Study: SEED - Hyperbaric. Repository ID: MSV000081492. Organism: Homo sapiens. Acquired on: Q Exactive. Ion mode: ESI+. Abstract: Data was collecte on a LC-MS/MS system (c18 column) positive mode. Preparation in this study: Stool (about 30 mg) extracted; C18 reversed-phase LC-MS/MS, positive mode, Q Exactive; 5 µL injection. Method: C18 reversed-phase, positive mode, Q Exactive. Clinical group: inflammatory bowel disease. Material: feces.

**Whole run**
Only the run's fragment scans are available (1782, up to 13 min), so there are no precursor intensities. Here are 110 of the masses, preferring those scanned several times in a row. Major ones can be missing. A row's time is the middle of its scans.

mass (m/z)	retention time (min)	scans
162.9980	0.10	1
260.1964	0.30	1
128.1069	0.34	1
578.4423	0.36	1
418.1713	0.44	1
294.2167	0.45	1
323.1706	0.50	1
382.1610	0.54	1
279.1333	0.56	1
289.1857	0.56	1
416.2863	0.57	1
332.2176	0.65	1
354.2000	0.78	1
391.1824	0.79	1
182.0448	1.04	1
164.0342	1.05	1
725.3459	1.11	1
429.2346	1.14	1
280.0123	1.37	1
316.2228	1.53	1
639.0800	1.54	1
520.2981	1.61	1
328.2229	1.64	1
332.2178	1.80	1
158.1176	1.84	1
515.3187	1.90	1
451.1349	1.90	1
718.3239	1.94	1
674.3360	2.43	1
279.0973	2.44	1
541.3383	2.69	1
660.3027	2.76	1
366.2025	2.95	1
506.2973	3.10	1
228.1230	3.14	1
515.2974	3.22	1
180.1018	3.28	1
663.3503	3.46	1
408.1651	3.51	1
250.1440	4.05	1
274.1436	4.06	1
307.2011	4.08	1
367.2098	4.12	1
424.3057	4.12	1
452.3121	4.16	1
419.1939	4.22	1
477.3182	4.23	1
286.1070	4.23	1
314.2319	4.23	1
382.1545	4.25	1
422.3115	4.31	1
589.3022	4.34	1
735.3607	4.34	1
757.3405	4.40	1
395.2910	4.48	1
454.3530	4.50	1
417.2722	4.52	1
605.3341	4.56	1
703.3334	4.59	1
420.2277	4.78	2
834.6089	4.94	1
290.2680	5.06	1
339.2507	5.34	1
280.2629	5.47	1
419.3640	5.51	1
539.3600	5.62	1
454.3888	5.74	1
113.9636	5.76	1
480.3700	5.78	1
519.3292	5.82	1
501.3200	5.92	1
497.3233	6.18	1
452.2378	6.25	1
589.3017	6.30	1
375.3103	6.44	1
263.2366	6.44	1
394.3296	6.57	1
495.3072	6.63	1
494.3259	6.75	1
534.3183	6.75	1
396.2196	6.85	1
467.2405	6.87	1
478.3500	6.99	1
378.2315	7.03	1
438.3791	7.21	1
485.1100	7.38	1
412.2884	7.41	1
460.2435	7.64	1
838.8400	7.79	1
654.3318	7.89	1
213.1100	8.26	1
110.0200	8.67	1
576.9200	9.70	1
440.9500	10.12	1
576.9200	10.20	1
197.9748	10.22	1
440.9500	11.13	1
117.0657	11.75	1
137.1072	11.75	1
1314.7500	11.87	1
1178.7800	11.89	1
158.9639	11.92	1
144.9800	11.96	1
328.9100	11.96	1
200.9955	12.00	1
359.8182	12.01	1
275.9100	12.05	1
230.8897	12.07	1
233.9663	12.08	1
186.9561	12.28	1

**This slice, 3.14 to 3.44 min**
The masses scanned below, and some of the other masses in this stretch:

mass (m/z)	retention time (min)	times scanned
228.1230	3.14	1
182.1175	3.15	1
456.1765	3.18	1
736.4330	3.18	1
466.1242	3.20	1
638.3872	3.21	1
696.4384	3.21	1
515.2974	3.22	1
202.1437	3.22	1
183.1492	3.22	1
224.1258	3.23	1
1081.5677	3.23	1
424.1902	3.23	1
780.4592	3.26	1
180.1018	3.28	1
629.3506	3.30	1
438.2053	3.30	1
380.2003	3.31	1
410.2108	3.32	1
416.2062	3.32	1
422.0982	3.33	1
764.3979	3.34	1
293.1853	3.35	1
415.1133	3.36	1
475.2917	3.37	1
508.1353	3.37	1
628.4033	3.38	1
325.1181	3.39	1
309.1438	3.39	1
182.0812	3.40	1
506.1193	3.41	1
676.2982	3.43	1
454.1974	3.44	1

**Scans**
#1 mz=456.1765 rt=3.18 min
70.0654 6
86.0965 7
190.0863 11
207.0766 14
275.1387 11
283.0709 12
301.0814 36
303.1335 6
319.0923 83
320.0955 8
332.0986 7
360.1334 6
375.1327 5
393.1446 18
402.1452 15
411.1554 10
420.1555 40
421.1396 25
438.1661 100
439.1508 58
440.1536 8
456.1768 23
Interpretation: Ion formula C23H26N3O7+; adduct and structure open.
Candidates for C23H25N3O7 [M+H]+, with the chance of each: 0.12 CN(C)c1ccc(O)c2c(O)c3c(cc12)CC1C(N(C)C)C(=O)C(C(N)=O)=C(O)C1(O)C3=O; 0.07 NC(=O)C1=C(O)C2(O)C(=O)C3=C(O)c4c(O)ccc(N5CCCC5)c4CC3CC2C(N)C1=O; 0.81 something else
Peak formulas, by exact mass: 70.0654 C4H8N+; 86.0965 C5H12N+; 190.0863 C11H12NO2+; 207.0766 C10H11N2O3+; 275.1387 C15H19N2O3+; 283.0709 C15H11N2O4+; 301.0814 C15H13N2O5+; 303.1335 C16H19N2O4+; 319.0923 C15H15N2O6+; 360.1334 C21H18N3O3+; 375.1327 C22H19N2O4+; 393.1446 C22H21N2O5+ loss of CH5NO2; 402.1452 C23H20N3O4+ loss of 3 H2O; 411.1554 C22H23N2O6+ loss of CH3NO; 420.1555 C23H22N3O5+ loss of 2 H2O; 421.1396 C23H21N2O6+ loss of H2O + NH3; 438.1661 C23H24N3O6+ loss of H2O; 439.1508 C23H23N2O7+ loss of NH3; 456.1768 C23H26N3O7+ precursor

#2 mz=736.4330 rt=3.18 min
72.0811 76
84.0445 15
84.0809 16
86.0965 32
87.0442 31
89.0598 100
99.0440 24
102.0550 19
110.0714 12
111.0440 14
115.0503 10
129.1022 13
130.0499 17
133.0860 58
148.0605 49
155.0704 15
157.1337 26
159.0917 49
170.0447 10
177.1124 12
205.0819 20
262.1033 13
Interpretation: Ion formula probably C32H66NO17+. A better scan would help confirm this.
Peak formulas, by exact mass: 87.0442 C4H7O2+; 89.0598 C4H9O2+; 99.0440 C5H7O2+; 111.0440 C6H7O2+; 133.0860 C6H13O3+; 155.0704 C8H11O3+; 170.0447 C7H8NO4+; 177.1124 C8H17O4+

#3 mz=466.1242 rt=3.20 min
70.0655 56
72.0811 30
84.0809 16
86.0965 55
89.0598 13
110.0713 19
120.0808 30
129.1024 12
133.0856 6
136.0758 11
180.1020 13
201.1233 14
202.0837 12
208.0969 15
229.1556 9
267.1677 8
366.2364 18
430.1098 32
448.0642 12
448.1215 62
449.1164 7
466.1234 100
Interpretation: Low-mass fragments fit 136.0758 C8H10NO+, 129.1024 C6H13N2O+, 120.0808 C8H10N+, 110.0713 C5H8N3+, 89.0598 C4H9O2+, 86.0965 C5H12N+, 84.0809 C5H10N+, 72.0811 C4H10N+, 70.0655 C4H8N+. No confident formula. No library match.

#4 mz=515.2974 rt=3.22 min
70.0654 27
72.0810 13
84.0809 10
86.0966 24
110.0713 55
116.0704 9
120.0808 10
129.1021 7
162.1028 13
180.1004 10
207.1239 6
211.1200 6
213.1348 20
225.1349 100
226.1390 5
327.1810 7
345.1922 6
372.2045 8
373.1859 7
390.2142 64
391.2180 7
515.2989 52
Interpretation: Low-mass fragments fit 120.0808 C8H10N+, 116.0704 C5H10NO2+, 110.0713 C5H8N3+, 86.0966 C5H12N+, 84.0809 C5H10N+, 72.0810 C4H10N+, 70.0654 C4H8N+. No confident formula. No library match.

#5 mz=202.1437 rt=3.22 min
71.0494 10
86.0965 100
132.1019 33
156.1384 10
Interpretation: Likely formula C10H19NO3 ([M+H]+, ion C10H20NO3+). Class: Carboxylic acids and derivatives.
Peak formulas, by exact mass: 71.0494 C4H7O+; 86.0965 C5H12N+; 132.1019 C6H14NO2+ loss of C4H6O; 156.1384 C9H18NO+ loss of CH2O2

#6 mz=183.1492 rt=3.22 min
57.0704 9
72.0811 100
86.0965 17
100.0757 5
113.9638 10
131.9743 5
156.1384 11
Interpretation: Ion formula C10H19N2O+; adduct and structure open.
Peak formulas, by exact mass: 57.0704 C4H9+; 72.0811 C4H10N+; 86.0965 C5H12N+ loss of C5H7NO; 100.0757 C5H10NO+ loss of C5H9N; 156.1384 C9H18NO+ loss of HCN

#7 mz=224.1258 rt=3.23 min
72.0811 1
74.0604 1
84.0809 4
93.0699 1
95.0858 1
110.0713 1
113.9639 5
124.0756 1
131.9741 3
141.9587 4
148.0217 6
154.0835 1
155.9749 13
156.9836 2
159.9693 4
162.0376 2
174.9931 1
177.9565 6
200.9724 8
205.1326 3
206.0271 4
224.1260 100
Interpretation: Elutes with scan 5, and the two masses fit one molecule, C10H19NO3, as [M+H]+ there and [M+Na]+ here. The ion is then C10H19NNaO3+.

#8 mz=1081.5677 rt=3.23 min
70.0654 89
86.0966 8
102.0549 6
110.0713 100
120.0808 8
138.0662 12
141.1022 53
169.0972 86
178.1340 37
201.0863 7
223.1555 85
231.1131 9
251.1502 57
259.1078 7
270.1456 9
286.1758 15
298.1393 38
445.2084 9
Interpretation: Low-mass fragments fit 138.0662 C6H8N3O+, 120.0808 C8H10N+, 110.0713 C5H8N3+, 102.0549 C4H8NO2+, 86.0966 C5H12N+, 70.0654 C4H8N+. No confident formula. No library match.

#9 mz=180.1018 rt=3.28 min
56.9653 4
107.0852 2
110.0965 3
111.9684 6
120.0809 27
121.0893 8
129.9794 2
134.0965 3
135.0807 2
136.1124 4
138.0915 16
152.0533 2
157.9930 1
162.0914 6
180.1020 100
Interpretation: Ion formula C10H14NO2+; adduct and structure open.
Peak formulas, by exact mass: 107.0852 C8H11+ loss of C2H3NO2; 110.0965 C7H12N+ loss of C3H2O2; 120.0809 C8H10N+ loss of C2H4O2; 121.0893 C8H11N+•; 134.0965 C9H12N+ loss of CH2O2; 135.0807 C9H11O+ loss of CH3NO; 136.1124 C9H14N+ loss of CO2; 138.0915 C8H12NO+ loss of C2H2O; 162.0914 C10H12NO+ loss of H2O; 180.1020 C10H14NO2+ precursor

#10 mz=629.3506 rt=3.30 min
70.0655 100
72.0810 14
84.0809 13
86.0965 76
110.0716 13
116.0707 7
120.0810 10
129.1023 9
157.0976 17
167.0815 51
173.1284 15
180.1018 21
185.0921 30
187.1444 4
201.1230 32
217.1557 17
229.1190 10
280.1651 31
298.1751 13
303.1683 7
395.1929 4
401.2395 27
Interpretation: Low-mass fragments fit 129.1023 C6H13N2O+, 120.0810 C8H10N+, 116.0707 C5H10NO2+, 86.0965 C5H12N+, 84.0809 C5H10N+, 72.0810 C4H10N+, 70.0655 C4H8N+. Formula candidates: C28H49N6O10+, score 0.13. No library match.

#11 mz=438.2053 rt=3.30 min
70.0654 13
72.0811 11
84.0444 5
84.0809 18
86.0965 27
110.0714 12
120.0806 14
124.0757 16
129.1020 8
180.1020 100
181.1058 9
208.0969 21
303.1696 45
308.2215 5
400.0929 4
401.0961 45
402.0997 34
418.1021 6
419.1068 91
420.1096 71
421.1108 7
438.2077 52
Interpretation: Low-mass fragments fit 124.0757 C7H10NO+, 120.0806 C8H10N+, 110.0714 C5H8N3+, 86.0965 C5H12N+, 84.0809 C5H10N+, 72.0811 C4H10N+, 70.0654 C4H8N+. No confident formula. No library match.

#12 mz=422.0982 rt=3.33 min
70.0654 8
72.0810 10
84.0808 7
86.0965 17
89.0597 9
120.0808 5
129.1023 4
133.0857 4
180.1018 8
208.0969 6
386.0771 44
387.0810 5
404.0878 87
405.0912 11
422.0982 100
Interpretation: Neutral losses: H2O to 404.0878, 2 H2O to 386.0771. Formula candidates: C21H16N3O7+, score 0.81. Under C21H16N3O7+: fragments: 404.0878 C21H14N3O6+, 386.0771 C21H12N3O5+. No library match. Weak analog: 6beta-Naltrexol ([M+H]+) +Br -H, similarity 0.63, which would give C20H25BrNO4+.

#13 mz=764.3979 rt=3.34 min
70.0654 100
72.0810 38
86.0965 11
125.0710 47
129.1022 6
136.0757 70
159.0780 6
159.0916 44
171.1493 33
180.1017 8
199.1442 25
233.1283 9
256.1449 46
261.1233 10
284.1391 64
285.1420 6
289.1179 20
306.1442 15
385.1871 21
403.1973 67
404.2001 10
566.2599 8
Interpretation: [M+H]+ of C39H53N7O9; probably CC(C)C(N)C(=O)NC(C(=O)NC(Cc1ccc(O)cc1)C(=O)N1CCCC1C(=O)NC(Cc1c[nH]c2ccccc12)C(=O)NC(C(=O)O)C(C)O)C(C)C or a near isomer. Class: Polypeptides.
Peak formulas, by exact mass: 70.0654 C4H8N+; 72.0810 C4H10N+; 86.0965 C5H12N+; 125.0710 C6H9N2O+; 129.1022 C6H13N2O+; 136.0757 C8H10NO+; 159.0916 C10H11N2+; 171.1493 C9H19N2O+; 180.1017 C10H14NO2+; 199.1442 C10H19N2O2+; 233.1283 C13H17N2O2+; 256.1449 C15H18N3O+; 261.1233 C14H17N2O3+; 284.1391 C16H18N3O2+; 289.1179 C15H17N2O4+; 306.1442 C15H20N3O4+

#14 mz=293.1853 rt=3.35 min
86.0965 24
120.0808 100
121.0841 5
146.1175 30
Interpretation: Likely formula C16H24N2O3 ([M+H]+, ion C16H25N2O3+). Class: Carboxylic acids and derivatives.
Candidates for C16H24N2O3 [M+H]+, with the chance of each: 0.46 COC(=O)C(CC(C)C)NC(=O)C(N)Cc1ccccc1; 0.07 COC(=O)C(Cc1ccccc1)NC(=O)C(N)CC(C)C; 0.03 CCC(C)C(NC(=O)C(N)Cc1ccccc1)C(=O)OC (in silico); 0.44 something else
Peak formulas, by exact mass: 86.0965 C5H12N+; 120.0808 C8H10N+; 146.1175 C7H16NO2+

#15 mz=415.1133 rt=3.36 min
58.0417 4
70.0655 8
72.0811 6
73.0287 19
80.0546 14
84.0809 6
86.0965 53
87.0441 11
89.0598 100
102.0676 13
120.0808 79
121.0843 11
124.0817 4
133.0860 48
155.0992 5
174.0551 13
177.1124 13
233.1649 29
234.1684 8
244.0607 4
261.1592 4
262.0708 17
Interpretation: Low-mass fragments fit 133.0860 C6H13O3+, 120.0808 C8H10N+, 89.0598 C4H9O2+, 87.0441 C4H7O2+, 86.0965 C5H12N+, 84.0809 C5H10N+, 73.0287 C3H5O2+, 72.0811 C4H10N+, 70.0655 C4H8N+. No confident formula. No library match.

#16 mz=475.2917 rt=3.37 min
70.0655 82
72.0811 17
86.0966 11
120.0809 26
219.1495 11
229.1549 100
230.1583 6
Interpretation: Ion formula C25H39N4O5+; adduct and structure open. Class: Polypeptides.
Peak formulas, by exact mass: 70.0655 C4H8N+; 72.0811 C4H10N+; 86.0966 C5H12N+; 120.0809 C8H10N+; 219.1495 C13H19N2O+; 229.1549 C11H21N2O3+

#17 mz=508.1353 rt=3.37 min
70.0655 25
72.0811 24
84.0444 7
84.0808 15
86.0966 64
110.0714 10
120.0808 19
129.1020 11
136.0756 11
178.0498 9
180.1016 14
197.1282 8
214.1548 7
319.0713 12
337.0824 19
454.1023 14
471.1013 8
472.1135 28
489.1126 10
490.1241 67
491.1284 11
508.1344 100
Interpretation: Neutral losses: H2O to 490.1241, 2 H2O to 472.1135, 3 H2O to 454.1023. Low-mass fragments fit 120.0808 C8H10N+, 86.0966 C5H12N+, 84.0808 C5H10N+, 84.0444 C4H6NO+, 72.0811 C4H10N+, 70.0655 C4H8N+. Formula candidates: C20H27N3NaO9S+, score 0.36; C25H22N3O9+, score 0.32; C22H23FN3O10+, score 0.19. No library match.

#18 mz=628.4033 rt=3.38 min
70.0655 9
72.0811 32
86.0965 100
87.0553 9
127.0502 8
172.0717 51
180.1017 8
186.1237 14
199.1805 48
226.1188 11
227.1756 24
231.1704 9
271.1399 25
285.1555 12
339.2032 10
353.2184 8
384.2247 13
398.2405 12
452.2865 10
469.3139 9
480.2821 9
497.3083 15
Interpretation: Likely formula C29H53N7O8 ([M+H]+, ion C29H54N7O8+).
Peak formulas, by exact mass: 70.0655 C4H8N+; 72.0811 C4H10N+; 86.0965 C5H12N+; 87.0553 C3H7N2O+; 127.0502 C5H7N2O2+; 172.0717 C6H10N3O3+; 180.1017 C10H14NO2+; 186.1237 C8H16N3O2+; 199.1805 C11H23N2O+; 226.1188 C10H16N3O3+; 227.1756 C12H23N2O2+; 231.1704 C11H23N2O3+; 384.2247 C17H30N5O5+; 398.2405 C18H32N5O5+; 452.2865 C22H38N5O5+; 480.2821 C23H38N5O6+; 497.3083 C23H41N6O6+

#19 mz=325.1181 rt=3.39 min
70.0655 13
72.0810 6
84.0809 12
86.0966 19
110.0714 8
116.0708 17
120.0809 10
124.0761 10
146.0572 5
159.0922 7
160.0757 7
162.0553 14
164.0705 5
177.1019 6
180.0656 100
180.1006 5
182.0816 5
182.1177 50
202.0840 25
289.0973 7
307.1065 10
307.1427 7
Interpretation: Likely formula C18H16N2O4 ([M+H]+, ion C18H17N2O4+).
Peak formulas, by exact mass: 70.0655 C4H8N+; 72.0810 C4H10N+; 84.0809 C5H10N+; 116.0708 C5H10NO2+; 120.0809 C8H10N+; 124.0761 C7H10NO+; 159.0922 C10H11N2+; 160.0757 C10H10NO+; 162.0553 C9H8NO2+; 164.0705 C9H10NO2+; 177.1019 C10H13N2O+; 180.0656 C9H10NO3+; 182.0816 C9H12NO3+; 289.0973 C18H13N2O2+ loss of 2 H2O; 307.1065 C18H15N2O3+ loss of H2O

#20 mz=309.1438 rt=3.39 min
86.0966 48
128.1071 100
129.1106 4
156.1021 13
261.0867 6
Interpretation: Ion formula probably C15H21N2O5+. The call may need more than this one scan.
Candidates for C15H20N2O5 [M+H]+, with the chance of each: 0.35 COC(=O)CC(N)C(=O)NC(Cc1ccccc1)C(=O)OC; 0.65 something else
Peak formulas, by exact mass: 86.0966 C5H12N+; 128.1071 C7H14NO+; 156.1021 C8H14NO2+; 261.0867 C13H13N2O4+

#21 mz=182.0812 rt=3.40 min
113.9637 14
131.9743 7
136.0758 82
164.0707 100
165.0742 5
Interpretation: Likely formula C9H11NO3 ([M+H]+, ion C9H12NO3+).
Peak formulas, by exact mass: 136.0758 C8H10NO+ loss of CH2O2; 164.0707 C9H10NO2+ loss of H2O

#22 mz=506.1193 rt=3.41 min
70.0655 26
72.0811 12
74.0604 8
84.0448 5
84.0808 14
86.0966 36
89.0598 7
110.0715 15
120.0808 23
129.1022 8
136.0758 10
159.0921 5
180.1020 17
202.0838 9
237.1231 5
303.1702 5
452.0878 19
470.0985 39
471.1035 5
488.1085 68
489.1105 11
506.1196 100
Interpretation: Neutral losses: H2O to 488.1085, 2 H2O to 470.0985, 3 H2O to 452.0878. Low-mass fragments fit 159.0921 C10H11N2+, 136.0758 C8H10NO+, 120.0808 C8H10N+, 89.0598 C4H9O2+, 86.0966 C5H12N+, 84.0808 C5H10N+, 84.0448 C4H6NO+, 74.0604 C3H8NO+, 72.0811 C4H10N+, 70.0655 C4H8N+. Formula candidates: C25H20N3O9+, score 0.37. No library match.

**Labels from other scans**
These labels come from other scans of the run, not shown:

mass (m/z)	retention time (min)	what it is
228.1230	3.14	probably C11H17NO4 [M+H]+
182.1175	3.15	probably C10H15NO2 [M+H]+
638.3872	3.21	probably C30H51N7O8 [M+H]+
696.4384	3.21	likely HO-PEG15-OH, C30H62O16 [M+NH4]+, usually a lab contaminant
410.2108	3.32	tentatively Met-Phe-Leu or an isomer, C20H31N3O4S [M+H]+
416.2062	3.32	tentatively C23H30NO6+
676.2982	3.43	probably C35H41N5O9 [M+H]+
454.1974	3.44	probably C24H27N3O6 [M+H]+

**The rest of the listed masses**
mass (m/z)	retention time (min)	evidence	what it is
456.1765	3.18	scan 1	C23H26N3O7+
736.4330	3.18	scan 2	tentatively C32H66NO17+, in a PEG-type series, so probably a contaminant
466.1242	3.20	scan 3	unknown
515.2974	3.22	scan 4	unknown
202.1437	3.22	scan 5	probably C10H19NO3 [M+H]+
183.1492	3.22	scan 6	C10H19N2O+
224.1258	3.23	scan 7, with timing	probably [M+Na]+ of the molecule that gives 202.1437 (C10H19NO3)
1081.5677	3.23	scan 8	unknown
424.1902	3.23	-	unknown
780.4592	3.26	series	probably an ethoxylated polymer, in a series with steps of C2H4O
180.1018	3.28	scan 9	C10H14NO2+
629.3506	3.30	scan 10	unknown
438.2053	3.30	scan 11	unknown
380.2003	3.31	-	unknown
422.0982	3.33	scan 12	unknown
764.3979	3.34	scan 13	likely CC(C)C(N)C(=O)NC(C(=O)NC(Cc1ccc(O)cc1)C(=O)N1CCCC1C(=O)NC(Cc1c[nH]c2ccccc12)C(=O)NC(C(=O)O)C(C)O)C(C)C or an isomer, C39H53N7O9 [M+H]+
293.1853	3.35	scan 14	probably C16H24N2O3 [M+H]+
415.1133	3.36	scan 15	unknown
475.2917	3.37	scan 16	C25H39N4O5+
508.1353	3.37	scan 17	unknown
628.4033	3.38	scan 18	probably C29H53N7O8 [M+H]+
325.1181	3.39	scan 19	probably C18H16N2O4 [M+H]+
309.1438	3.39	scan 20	tentatively C15H21N2O5+
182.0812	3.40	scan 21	probably C9H11NO3 [M+H]+
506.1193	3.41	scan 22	unknown

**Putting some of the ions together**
- At 3.22 min, 2 masses probably come from one molecule, C10H19NO3: 202.1437 [M+H]+ and 224.1258 [M+Na]+.